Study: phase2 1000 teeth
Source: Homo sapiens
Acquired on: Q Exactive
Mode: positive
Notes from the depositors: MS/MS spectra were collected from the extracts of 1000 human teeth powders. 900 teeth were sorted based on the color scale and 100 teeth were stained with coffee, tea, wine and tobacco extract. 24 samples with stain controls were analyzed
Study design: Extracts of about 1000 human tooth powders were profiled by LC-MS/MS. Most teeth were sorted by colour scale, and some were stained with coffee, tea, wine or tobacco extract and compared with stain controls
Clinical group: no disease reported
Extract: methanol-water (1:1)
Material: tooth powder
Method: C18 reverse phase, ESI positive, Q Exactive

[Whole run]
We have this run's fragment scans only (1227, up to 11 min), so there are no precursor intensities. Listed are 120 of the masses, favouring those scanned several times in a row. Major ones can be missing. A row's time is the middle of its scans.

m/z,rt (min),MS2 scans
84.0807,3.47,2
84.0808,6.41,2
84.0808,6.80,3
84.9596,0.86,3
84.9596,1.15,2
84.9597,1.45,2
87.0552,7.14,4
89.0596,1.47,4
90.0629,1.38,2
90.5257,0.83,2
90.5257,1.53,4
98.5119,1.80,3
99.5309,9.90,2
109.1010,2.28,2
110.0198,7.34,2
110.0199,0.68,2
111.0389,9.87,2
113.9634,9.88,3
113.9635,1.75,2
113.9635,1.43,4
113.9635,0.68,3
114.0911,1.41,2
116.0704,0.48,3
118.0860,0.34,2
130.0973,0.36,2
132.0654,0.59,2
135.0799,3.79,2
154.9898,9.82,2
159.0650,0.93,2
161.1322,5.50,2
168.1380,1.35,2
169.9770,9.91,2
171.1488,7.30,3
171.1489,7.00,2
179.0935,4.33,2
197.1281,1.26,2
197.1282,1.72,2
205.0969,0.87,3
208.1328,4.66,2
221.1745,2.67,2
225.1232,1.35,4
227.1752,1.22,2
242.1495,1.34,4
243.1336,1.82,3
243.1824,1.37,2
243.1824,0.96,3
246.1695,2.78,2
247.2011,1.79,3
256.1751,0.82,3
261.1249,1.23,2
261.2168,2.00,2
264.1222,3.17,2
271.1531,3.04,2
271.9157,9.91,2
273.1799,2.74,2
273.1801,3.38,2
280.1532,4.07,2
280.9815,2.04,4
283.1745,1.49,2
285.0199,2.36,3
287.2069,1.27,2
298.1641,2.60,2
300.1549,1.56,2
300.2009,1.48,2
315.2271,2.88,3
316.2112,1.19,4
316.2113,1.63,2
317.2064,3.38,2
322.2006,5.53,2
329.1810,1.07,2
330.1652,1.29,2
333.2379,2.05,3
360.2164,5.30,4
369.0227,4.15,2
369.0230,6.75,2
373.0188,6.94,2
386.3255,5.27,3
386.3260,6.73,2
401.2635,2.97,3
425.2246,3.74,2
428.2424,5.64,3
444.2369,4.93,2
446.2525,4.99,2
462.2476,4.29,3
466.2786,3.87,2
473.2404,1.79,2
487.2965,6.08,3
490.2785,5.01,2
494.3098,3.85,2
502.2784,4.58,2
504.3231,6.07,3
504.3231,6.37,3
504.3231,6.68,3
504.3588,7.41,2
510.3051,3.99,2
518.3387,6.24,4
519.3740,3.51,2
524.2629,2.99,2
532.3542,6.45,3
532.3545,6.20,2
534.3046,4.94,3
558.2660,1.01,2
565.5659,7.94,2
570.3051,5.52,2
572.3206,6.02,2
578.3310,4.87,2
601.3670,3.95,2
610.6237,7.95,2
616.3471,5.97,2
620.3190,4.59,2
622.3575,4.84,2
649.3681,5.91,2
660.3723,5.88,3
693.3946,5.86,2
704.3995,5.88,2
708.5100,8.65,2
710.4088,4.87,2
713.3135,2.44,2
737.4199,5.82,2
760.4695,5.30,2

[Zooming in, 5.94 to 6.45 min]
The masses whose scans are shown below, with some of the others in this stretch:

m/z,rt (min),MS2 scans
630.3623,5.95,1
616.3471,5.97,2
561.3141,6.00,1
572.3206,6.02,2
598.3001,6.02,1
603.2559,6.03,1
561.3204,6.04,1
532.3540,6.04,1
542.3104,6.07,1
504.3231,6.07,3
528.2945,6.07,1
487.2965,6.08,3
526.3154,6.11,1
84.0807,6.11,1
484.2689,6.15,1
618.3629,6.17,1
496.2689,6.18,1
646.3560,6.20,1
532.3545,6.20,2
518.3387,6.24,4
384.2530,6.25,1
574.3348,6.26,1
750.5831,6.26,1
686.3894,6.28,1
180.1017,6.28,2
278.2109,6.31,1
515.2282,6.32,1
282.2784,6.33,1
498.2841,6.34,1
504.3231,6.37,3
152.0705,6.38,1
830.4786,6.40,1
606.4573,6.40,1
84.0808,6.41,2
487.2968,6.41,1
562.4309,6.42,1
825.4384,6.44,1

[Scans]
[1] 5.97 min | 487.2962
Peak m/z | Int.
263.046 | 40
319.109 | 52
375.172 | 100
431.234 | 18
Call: [M+H]+ of C29H43O4P; best candidate, uncertain: CC(C)(C)c1cc2c(c(C(C)(C)C)c1)OP(=O)(O)Oc1c(cc(C(C)(C)C)cc1C(C)(C)C)C2.
Possible structures for C29H43O4P [M+H]+ (probability):
  CC(C)(C)c1cc2c(c(C(C)(C)C)c1)OP(=O)(O)Oc1c(cc(C(C)(C)C)cc1C(C)(C)C)C2 54%
  CC(C)(C)c1ccc2c(C(C)(C)C)c1Cc1c(C(C)(C)C)ccc(c1C(C)(C)C)OP(=O)(O)O2 4%
  COP1(=O)Oc2c(cc(C(C)(C)C)cc2C(C)(C)C)-c2cc(C(C)(C)C)cc(C(C)(C)C)c2O1 4%
  CC(C)(C)c1cc2c(c(C(C)(C)C)c1)Cc1c(cc(C(C)(C)C)cc1C(C)(C)C)OP(=O)(O)O2 4%
  something else 34%
Assigned peaks:
  m/z 263.046 C13H12O4P+
  m/z 319.109 C17H20O4P+ (C12H24 lost)
  m/z 375.172 C21H28O4P+ (C8H16 lost)
  m/z 431.234 C25H36O4P+ (C4H8 lost)

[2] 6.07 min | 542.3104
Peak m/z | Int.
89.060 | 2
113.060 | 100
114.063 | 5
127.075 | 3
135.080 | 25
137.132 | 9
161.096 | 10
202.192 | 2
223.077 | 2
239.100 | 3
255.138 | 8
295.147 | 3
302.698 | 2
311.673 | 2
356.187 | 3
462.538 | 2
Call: Ion formula probably C31H44NO7+.
Assigned peaks:
  m/z 113.060 C6H9O2+
  m/z 135.080 C9H11O+
  m/z 137.132 C10H17+
  m/z 161.096 C11H13O+
  m/z 255.138 C17H19O2+

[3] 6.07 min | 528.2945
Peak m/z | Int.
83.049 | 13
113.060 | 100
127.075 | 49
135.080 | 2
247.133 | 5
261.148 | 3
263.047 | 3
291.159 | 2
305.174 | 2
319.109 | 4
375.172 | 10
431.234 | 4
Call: Likely formula C30H38O7 ([M+NH4]+, ion C30H42NO7+). Likely class: Benzene and substituted derivatives.
Assigned peaks:
  m/z 83.049 C5H7O+
  m/z 113.060 C6H9O2+
  m/z 127.075 C7H11O2+
  m/z 247.133 C15H19O3+

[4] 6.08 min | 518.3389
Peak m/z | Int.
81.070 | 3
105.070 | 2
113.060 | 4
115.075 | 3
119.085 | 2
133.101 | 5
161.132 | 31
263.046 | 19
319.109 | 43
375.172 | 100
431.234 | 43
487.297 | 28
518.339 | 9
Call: Tentative formulas, best first: C30H49NO4P+ 0.25. Mass differences fit CH5N to 487.297. Fragments with one fitting formula: 161.132 C12H17+, 133.101 C10H13+.

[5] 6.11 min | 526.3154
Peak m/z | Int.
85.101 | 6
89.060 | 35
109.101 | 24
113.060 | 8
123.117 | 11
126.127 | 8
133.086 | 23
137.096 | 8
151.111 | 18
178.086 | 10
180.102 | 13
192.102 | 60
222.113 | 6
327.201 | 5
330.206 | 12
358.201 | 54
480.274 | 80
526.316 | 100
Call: Ion formula probably C31H44NO6+.
Assigned peaks:
  m/z 85.101 C6H13+
  m/z 109.101 C8H13+
  m/z 113.060 C6H9O2+
  m/z 123.117 C9H15+
  m/z 126.127 C8H16N+
  m/z 137.096 C9H13O+
  m/z 151.111 C10H15O+
  m/z 178.086 C10H12NO2+
  m/z 180.102 C10H14NO2+
  m/z 192.102 C11H14NO2+
  m/z 222.113 C12H16NO3+
  m/z 330.206 C20H28NO3+ (C11H16O3 lost)
  m/z 358.201 C21H28NO4+ (C10H16O2 lost)
  m/z 480.274 C29H38NO5+ (C2H6O lost)
  m/z 526.316 precursor

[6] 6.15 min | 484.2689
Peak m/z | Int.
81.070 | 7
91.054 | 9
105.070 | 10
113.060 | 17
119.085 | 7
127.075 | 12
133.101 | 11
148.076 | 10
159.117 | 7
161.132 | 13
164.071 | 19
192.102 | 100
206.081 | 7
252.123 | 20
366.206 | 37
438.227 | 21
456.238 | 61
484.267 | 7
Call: Ion formula probably C28H38NO6+.
Assigned peaks:
  m/z 81.070 C6H9+
  m/z 91.054 C7H7+
  m/z 105.070 C8H9+
  m/z 113.060 C6H9O2+
  m/z 119.085 C9H11+
  m/z 127.075 C7H11O2+
  m/z 133.101 C10H13+
  m/z 148.076 C9H10NO+
  m/z 159.117 C12H15+
  m/z 161.132 C12H17+
  m/z 164.071 C9H10NO2+
  m/z 192.102 C11H14NO2+
  m/z 206.081 C11H12NO3+
  m/z 252.123 C13H18NO4+
  m/z 366.206 C23H28NO3+ (C5H10O3 lost)
  m/z 438.227 C26H32NO5+ (C2H6O lost)
  m/z 456.238 C26H34NO6+ (C2H4 lost)
  m/z 484.267 precursor

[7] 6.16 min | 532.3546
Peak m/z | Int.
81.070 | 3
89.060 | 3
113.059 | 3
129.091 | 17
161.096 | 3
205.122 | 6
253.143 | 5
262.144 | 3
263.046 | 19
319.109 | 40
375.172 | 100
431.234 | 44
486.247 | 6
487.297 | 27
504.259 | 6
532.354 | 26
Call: Mass differences fit C2H7N to 487.297. Fragments with one fitting formula: 129.091 C7H13O2+.

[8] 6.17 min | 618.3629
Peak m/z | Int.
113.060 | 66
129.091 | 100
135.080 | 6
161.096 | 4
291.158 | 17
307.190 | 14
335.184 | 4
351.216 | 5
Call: Likely formula C34H48O9 ([M+NH4]+, ion C34H52NO9+).
Assigned peaks:
  m/z 113.060 C6H9O2+
  m/z 129.091 C7H13O2+
  m/z 135.080 C9H11O+
  m/z 291.158 C17H23O4+
  m/z 307.190 C18H27O4+
  m/z 335.184 C19H27O5+
  m/z 351.216 C20H31O5+

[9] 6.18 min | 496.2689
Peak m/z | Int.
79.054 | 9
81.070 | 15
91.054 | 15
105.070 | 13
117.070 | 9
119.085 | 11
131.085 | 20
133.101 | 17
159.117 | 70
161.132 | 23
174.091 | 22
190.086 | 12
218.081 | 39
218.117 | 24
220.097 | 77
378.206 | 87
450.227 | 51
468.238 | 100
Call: Ion formula probably C29H38NO6+.
Assigned peaks:
  m/z 79.054 C6H7+
  m/z 81.070 C6H9+
  m/z 91.054 C7H7+
  m/z 105.070 C8H9+
  m/z 117.070 C9H9+
  m/z 119.085 C9H11+
  m/z 131.085 C10H11+
  m/z 133.101 C10H13+
  m/z 159.117 C12H15+
  m/z 161.132 C12H17+
  m/z 174.091 C11H12NO+
  m/z 190.086 C11H12NO2+
  m/z 218.081 C12H12NO3+
  m/z 218.117 C13H16NO2+
  m/z 220.097 C12H14NO3+
  m/z 378.206 C24H28NO3+ (C5H10O3 lost)
  m/z 450.227 C27H32NO5+ (C2H6O lost)
  m/z 468.238 C27H34NO6+ (C2H4 lost)

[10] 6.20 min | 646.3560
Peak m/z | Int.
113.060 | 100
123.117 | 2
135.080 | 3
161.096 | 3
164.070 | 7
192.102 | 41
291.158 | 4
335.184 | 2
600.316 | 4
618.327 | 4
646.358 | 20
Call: Ion formula probably C35H52NO10+. A better scan would help confirm this.
Assigned peaks:
  m/z 113.060 C6H9O2+
  m/z 164.070 C9H10NO2+
  m/z 192.102 C11H14NO2+
  m/z 618.327 C33H48NO10+ (C2H4 lost)
  m/z 646.358 precursor

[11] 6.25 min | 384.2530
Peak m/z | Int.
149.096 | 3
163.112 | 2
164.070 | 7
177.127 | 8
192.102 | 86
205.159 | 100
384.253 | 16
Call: Likely formula C24H33NO3 ([M+H]+, ion C24H34NO3+).
Assigned peaks:
  m/z 164.070 C9H10NO2+
  m/z 177.127 C12H17O+
  m/z 192.102 C11H14NO2+ (C13H20O lost)
  m/z 205.159 C14H21O+ (C10H13NO2 lost)
  m/z 384.253 precursor

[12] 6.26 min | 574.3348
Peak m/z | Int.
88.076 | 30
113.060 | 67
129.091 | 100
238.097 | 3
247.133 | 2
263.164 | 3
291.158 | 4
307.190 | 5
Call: Tentative formulas, best first: C30H49NNaO8+ 0.23; C32H48NO8+ 0.12. Fragments with one fitting formula: 129.091 C7H13O2+, 113.060 C6H9O2+, 88.076 C4H10NO+.

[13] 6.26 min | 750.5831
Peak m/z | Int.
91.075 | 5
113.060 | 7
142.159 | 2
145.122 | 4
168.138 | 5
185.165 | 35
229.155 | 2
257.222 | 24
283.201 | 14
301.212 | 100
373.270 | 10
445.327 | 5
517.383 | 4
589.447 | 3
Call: Fragments with one fitting formula: 168.138 C10H18NO+, 113.060 C6H9O2+, 91.075 C4H11O2+.

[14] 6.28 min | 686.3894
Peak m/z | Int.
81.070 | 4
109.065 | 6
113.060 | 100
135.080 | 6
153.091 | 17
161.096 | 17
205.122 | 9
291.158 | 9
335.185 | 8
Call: Ion formula probably C38H56NO10+.
Assigned peaks:
  m/z 81.070 C6H9+
  m/z 109.065 C7H9O+
  m/z 113.060 C6H9O2+
  m/z 135.080 C9H11O+
  m/z 153.091 C9H13O2+
  m/z 161.096 C11H13O+
  m/z 205.122 C13H17O2+
  m/z 291.158 C17H23O4+
  m/z 335.185 C19H27O5+

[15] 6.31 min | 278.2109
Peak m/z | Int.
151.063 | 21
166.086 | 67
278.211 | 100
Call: [M+H]+ of C17H27NO2: 2-Ethylhexyl 4-(dimethylamino)benzoate, CCCCC(CC)COC(=O)c1ccc(N(C)C)cc1. Likely class: Benzene and substituted derivatives.
Possible structures for C17H27NO2 [M+H]+ (probability):
  2-Ethylhexyl 4-(dimethylamino)benzoate, CCCCC(CC)COC(=O)c1ccc(N(C)C)cc1 93%
  something else 7%
Assigned peaks:
  m/z 151.063 C8H9NO2+•
  m/z 166.086 C9H12NO2+ from *OC(=O)c1ccc(N(C)C)cc1
  m/z 278.211 precursor

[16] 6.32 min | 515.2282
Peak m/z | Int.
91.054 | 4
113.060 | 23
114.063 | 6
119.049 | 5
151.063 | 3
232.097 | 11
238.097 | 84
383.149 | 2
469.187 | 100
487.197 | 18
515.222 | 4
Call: Ion formula probably C29H31N4O5+.
Possible structures for C29H30N4O5 [M+H]+ (probability):
  CCOC(=O)c1c(C(=O)OCC)c2c(-c3ccccc3)cc(N3CCOCC3)nn2c1-c1ccc(N)cc1 14%
  something else 86%
Assigned peaks:
  m/z 113.060 C6H9O2+
  m/z 119.049 C8H7O+
  m/z 232.097 C13H14NO3+
  m/z 238.097 C14H12N3O+
  m/z 469.187 C27H25N4O4+ (C2H6O lost)
  m/z 487.197 C27H27N4O5+ (C2H4 lost)

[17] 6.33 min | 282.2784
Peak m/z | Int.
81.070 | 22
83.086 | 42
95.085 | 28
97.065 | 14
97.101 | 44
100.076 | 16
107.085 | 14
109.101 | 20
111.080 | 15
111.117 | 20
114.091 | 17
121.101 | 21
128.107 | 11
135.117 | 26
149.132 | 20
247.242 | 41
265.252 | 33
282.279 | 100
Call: Lipid FA 18:1 amide (C18H35NO, [M+H]+), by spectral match.
Assigned peaks:
  m/z 81.070 C6H9+
  m/z 83.086 C6H11+ (C12H25NO lost)
  m/z 95.085 C7H11+ (C11H25NO lost)
  m/z 97.065 C6H9O+ (C12H27N lost)
  m/z 97.101 C7H13+ (C11H23NO lost)
  m/z 100.076 C5H10NO+ (C13H26 lost)
  m/z 107.085 C8H11+
  m/z 109.101 C8H13+ (C10H23NO lost)
  m/z 111.080 C7H11O+ (C11H25N lost)
  m/z 111.117 C8H15+ (C10H21NO lost)
  m/z 114.091 C6H12NO+ (C12H24 lost)
  m/z 121.101 C9H13+
  m/z 128.107 C7H14NO+ (C11H22 lost)
  m/z 135.117 C10H15+
  m/z 149.132 C11H17+
  m/z 247.242 C18H31+ (H2O + NH3 lost)
  m/z 265.252 C18H33O+ (NH3 lost)
  m/z 282.279 precursor

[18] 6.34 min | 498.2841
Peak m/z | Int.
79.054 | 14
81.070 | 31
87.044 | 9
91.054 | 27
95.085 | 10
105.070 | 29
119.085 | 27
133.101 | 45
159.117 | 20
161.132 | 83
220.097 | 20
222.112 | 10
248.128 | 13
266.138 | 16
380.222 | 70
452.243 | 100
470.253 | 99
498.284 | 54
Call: Composition C29H40NO6+; not identified further.
Assigned peaks:
  m/z 79.054 C6H7+
  m/z 81.070 C6H9+
  m/z 87.044 C4H7O2+
  m/z 91.054 C7H7+
  m/z 95.085 C7H11+
  m/z 105.070 C8H9+
  m/z 119.085 C9H11+
  m/z 133.101 C10H13+
  m/z 159.117 C12H15+
  m/z 161.132 C12H17+
  m/z 220.097 C12H14NO3+
  m/z 222.112 C12H16NO3+
  m/z 248.128 C14H18NO3+
  m/z 266.138 C14H20NO4+
  m/z 380.222 C24H30NO3+ (C5H10O3 lost)
  m/z 452.243 C27H34NO5+ (C2H6O lost)
  m/z 470.253 C27H36NO6+ (C2H4 lost)
  m/z 498.284 precursor

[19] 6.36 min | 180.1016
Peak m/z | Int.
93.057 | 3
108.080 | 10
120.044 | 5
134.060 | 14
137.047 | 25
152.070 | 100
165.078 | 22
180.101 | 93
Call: [M+H]+ of C10H13NO2; best candidate, uncertain: ethyl 4-(methylamino)benzoate, CCOC(=O)c1ccc(NC)cc1.
Possible structures for C10H13NO2 [M+H]+ (probability):
  ethyl 4-(methylamino)benzoate, CCOC(=O)c1ccc(NC)cc1 54%
  something else 46%
Assigned peaks:
  m/z 108.080 C7H10N+ (C3H4O2 lost)
  m/z 120.044 C7H6NO+ (C3H8O lost)
  m/z 134.060 C8H8NO+ (C2H6O lost)
  m/z 137.047 C7H7NO2+•
  m/z 152.070 C8H10NO2+ (C2H4 lost)
  m/z 165.078 C9H11NO2+•
  m/z 180.101 precursor

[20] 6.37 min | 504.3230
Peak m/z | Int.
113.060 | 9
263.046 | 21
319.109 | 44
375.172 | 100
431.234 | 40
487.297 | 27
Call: [M+NH4]+ of C29H43O4P; best candidate, uncertain: CC(C)(C)c1cc2c(c(C(C)(C)C)c1)OP(=O)(O)Oc1c(cc(C(C)(C)C)cc1C(C)(C)C)C2.
Possible structures for C29H43O4P [M+NH4]+ (probability):
  CC(C)(C)c1cc2c(c(C(C)(C)C)c1)OP(=O)(O)Oc1c(cc(C(C)(C)C)cc1C(C)(C)C)C2 63%
  something else 37%
Assigned peaks:
  m/z 263.046 C13H12O4P+
  m/z 319.109 C17H20O4P+ (C12H27N lost)
  m/z 375.172 C21H28O4P+ (C8H19N lost)
  m/z 431.234 C25H36O4P+ (C4H11N lost)
  m/z 487.297 C29H44O4P+ (NH3 lost)

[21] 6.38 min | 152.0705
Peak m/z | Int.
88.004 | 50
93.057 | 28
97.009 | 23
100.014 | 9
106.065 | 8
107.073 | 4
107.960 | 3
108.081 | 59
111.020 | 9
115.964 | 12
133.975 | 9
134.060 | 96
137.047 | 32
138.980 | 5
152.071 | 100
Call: Composition C8H10NO2+; not identified further. May be an in-source fragment.
Assigned peaks:
  m/z 93.057 C6H7N+•
  m/z 106.065 C7H8N+ (CH2O2 lost)
  m/z 108.081 C7H10N+ (CO2 lost)
  m/z 134.060 C8H8NO+ (H2O lost)
  m/z 137.047 C7H7NO2+•
  m/z 152.071 precursor

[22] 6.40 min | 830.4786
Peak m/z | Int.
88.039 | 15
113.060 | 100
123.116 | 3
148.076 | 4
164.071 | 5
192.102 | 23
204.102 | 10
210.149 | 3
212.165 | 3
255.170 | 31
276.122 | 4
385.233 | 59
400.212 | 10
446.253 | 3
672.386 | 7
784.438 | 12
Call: Mass differences fit C2H6O to 784.438. Fragments with one fitting formula: 113.060 C6H9O2+, 88.039 C3H6NO2+.

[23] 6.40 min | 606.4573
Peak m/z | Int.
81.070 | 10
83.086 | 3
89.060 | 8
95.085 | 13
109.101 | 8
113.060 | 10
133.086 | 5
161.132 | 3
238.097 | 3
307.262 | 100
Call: Likely formula C32H60O9 ([M+NH4]+, ion C32H64NO9+). Likely class: Fatty Acyls.
Possible structures for C32H60O9 [M+NH4]+ (probability):
  CCCCCC=CCC=CCCCCCCCC(=O)OCCOCCOCCOCCOCCOCCOCCO (in silico) 18%
  something else 82%
Assigned peaks:
  m/z 81.070 C6H9+
  m/z 95.085 C7H11+
  m/z 109.101 C8H13+
  m/z 113.060 C6H9O2+
  m/z 307.262 C20H35O2+

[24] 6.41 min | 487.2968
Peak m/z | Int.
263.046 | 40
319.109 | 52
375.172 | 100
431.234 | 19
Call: Elutes with scan 20, and the two masses fit one molecule, C29H43O4P, as [M+NH4]+ there and [M+H]+ here. [M+H]+ of C29H43O4P; best candidate, uncertain: CC(C)(C)c1cc2c(c(C(C)(C)C)c1)OP(=O)(O)Oc1c(cc(C(C)(C)C)cc1C(C)(C)C)C2.
Possible structures for C29H43O4P [M+H]+ (probability):
  CC(C)(C)c1cc2c(c(C(C)(C)C)c1)OP(=O)(O)Oc1c(cc(C(C)(C)C)cc1C(C)(C)C)C2 54%
  CC(C)(C)c1ccc2c(C(C)(C)C)c1Cc1c(C(C)(C)C)ccc(c1C(C)(C)C)OP(=O)(O)O2 4%
  COP1(=O)Oc2c(cc(C(C)(C)C)cc2C(C)(C)C)-c2cc(C(C)(C)C)cc(C(C)(C)C)c2O1 4%
  CC(C)(C)c1cc2c(c(C(C)(C)C)c1)Cc1c(cc(C(C)(C)C)cc1C(C)(C)C)OP(=O)(O)O2 4%
  something else 34%
Assigned peaks:
  m/z 263.046 C13H12O4P+
  m/z 319.109 C17H20O4P+ (C12H24 lost)
  m/z 375.172 C21H28O4P+ (C8H16 lost)
  m/z 431.234 C25H36O4P+ (C4H8 lost)

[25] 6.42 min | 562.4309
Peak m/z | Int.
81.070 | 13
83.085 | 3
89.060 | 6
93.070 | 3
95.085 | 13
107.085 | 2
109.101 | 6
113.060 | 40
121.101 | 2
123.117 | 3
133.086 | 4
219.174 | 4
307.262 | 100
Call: Tentatively CCCCCC=CCC=CCCCCCCCC(=O)OCCOCCOCCOCCOCCOCCO or a related isomer (C30H56O8, [M+NH4]+). Likely class: Fatty Acyls.
Assigned peaks:
  m/z 81.070 C6H9+
  m/z 95.085 C7H11+
  m/z 109.101 C8H13+
  m/z 113.060 C6H9O2+
  m/z 219.174 C15H23O+
  m/z 307.262 C20H35O2+

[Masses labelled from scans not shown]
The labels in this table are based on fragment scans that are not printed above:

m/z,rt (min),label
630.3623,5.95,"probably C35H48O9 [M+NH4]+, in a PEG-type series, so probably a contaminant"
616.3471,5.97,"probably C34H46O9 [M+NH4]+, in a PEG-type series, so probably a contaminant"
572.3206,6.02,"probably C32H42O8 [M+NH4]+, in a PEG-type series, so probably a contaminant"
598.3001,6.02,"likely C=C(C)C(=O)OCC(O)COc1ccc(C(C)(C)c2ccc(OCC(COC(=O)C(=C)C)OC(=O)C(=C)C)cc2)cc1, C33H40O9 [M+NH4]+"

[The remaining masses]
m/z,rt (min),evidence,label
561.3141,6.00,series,"probably an ethoxylated polymer, one of a series 44.026 Da apart in neutral mass"
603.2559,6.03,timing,probably [M+Na]+ of the molecule that gives 598.3001 (C33H40O9)
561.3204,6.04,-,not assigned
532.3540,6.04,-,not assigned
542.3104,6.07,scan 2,"tentatively C31H44NO7+, in a PEG-type series, so probably a contaminant"
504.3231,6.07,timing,"probably [M+NH4]+ of the molecule that gives 487.2965 (C29H43O4P), usually a lab contaminant"
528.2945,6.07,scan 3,"probably C30H38O7 [M+NH4]+, in a PEG-type series, so probably a contaminant"
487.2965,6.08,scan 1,"tentatively CC(C)(C)c1cc2c(c(C(C)(C)C)c1)OP(=O)(O)Oc1c(cc(C(C)(C)C)cc1C(C)(C)C)C2, C29H43O4P [M+H]+, usually a lab contaminant"
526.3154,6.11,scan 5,tentatively C31H44NO6+
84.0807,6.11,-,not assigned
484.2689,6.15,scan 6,"tentatively C28H38NO6+, in a PEG-type series, so probably a contaminant"
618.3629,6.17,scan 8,probably C34H48O9 [M+NH4]+
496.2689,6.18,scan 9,tentatively C29H38NO6+
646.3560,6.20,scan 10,tentatively C35H52NO10+
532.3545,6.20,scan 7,not assigned
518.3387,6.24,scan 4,not assigned
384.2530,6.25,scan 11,probably C24H33NO3 [M+H]+
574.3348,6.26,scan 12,not assigned
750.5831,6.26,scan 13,not assigned
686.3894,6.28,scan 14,tentatively C38H56NO10+
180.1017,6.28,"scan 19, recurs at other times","tentatively ethyl 4-(methylamino)benzoate, C10H13NO2 [M+H]+ (perhaps background, or a peak's tail)"
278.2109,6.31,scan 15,"2-Ethylhexyl 4-(dimethylamino)benzoate, C17H27NO2 [M+H]+"
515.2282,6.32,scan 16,tentatively C29H31N4O5+
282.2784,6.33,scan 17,"putatively FA 18:1 amide, C18H35NO [M+H]+, usually a lab contaminant"
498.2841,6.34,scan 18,"C29H40NO6+, in a PEG-type series, so probably a contaminant"
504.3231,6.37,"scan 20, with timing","probably [M+NH4]+ of the molecule that gives 487.2968 (C29H43O4P), usually a lab contaminant"
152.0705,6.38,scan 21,C8H10NO2+
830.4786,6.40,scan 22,not assigned
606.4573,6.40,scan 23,probably C32H60O9 [M+NH4]+
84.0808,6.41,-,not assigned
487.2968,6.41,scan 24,"tentatively CC(C)(C)c1cc2c(c(C(C)(C)C)c1)OP(=O)(O)Oc1c(cc(C(C)(C)C)cc1C(C)(C)C)C2, C29H43O4P [M+H]+, usually a lab contaminant"
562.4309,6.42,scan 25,"tentatively CCCCCC=CCC=CCCCCCCCC(=O)OCCOCCOCCOCCOCCOCCO or an isomer, C30H56O8 [M+NH4]+, usually a lab contaminant"
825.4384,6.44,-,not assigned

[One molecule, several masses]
- At 6.02 min, 2 masses probably come from one molecule, likely C=C(C)C(=O)OCC(O)COc1ccc(C(C)(C)c2ccc(OCC(COC(=O)C(=C)C)OC(=O)C(=C)C)cc2)cc1 (C33H40O9): 598.3001 [M+NH4]+ and 603.2559 [M+Na]+.
- At 6.08 min, 2 masses probably come from one molecule, tentatively CC(C)(C)c1cc2c(c(C(C)(C)C)c1)OP(=O)(O)Oc1c(cc(C(C)(C)C)cc1C(C)(C)C)C2 (C29H43O4P), usually a lab contaminant: 487.2965 [M+H]+ and 504.3231 [M+NH4]+.
- At 6.41 min, 2 masses probably come from one molecule, tentatively CC(C)(C)c1cc2c(c(C(C)(C)C)c1)OP(=O)(O)Oc1c(cc(C(C)(C)C)cc1C(C)(C)C)C2 (C29H43O4P), usually a lab contaminant: 487.2968 [M+H]+ and 504.3231 [M+NH4]+.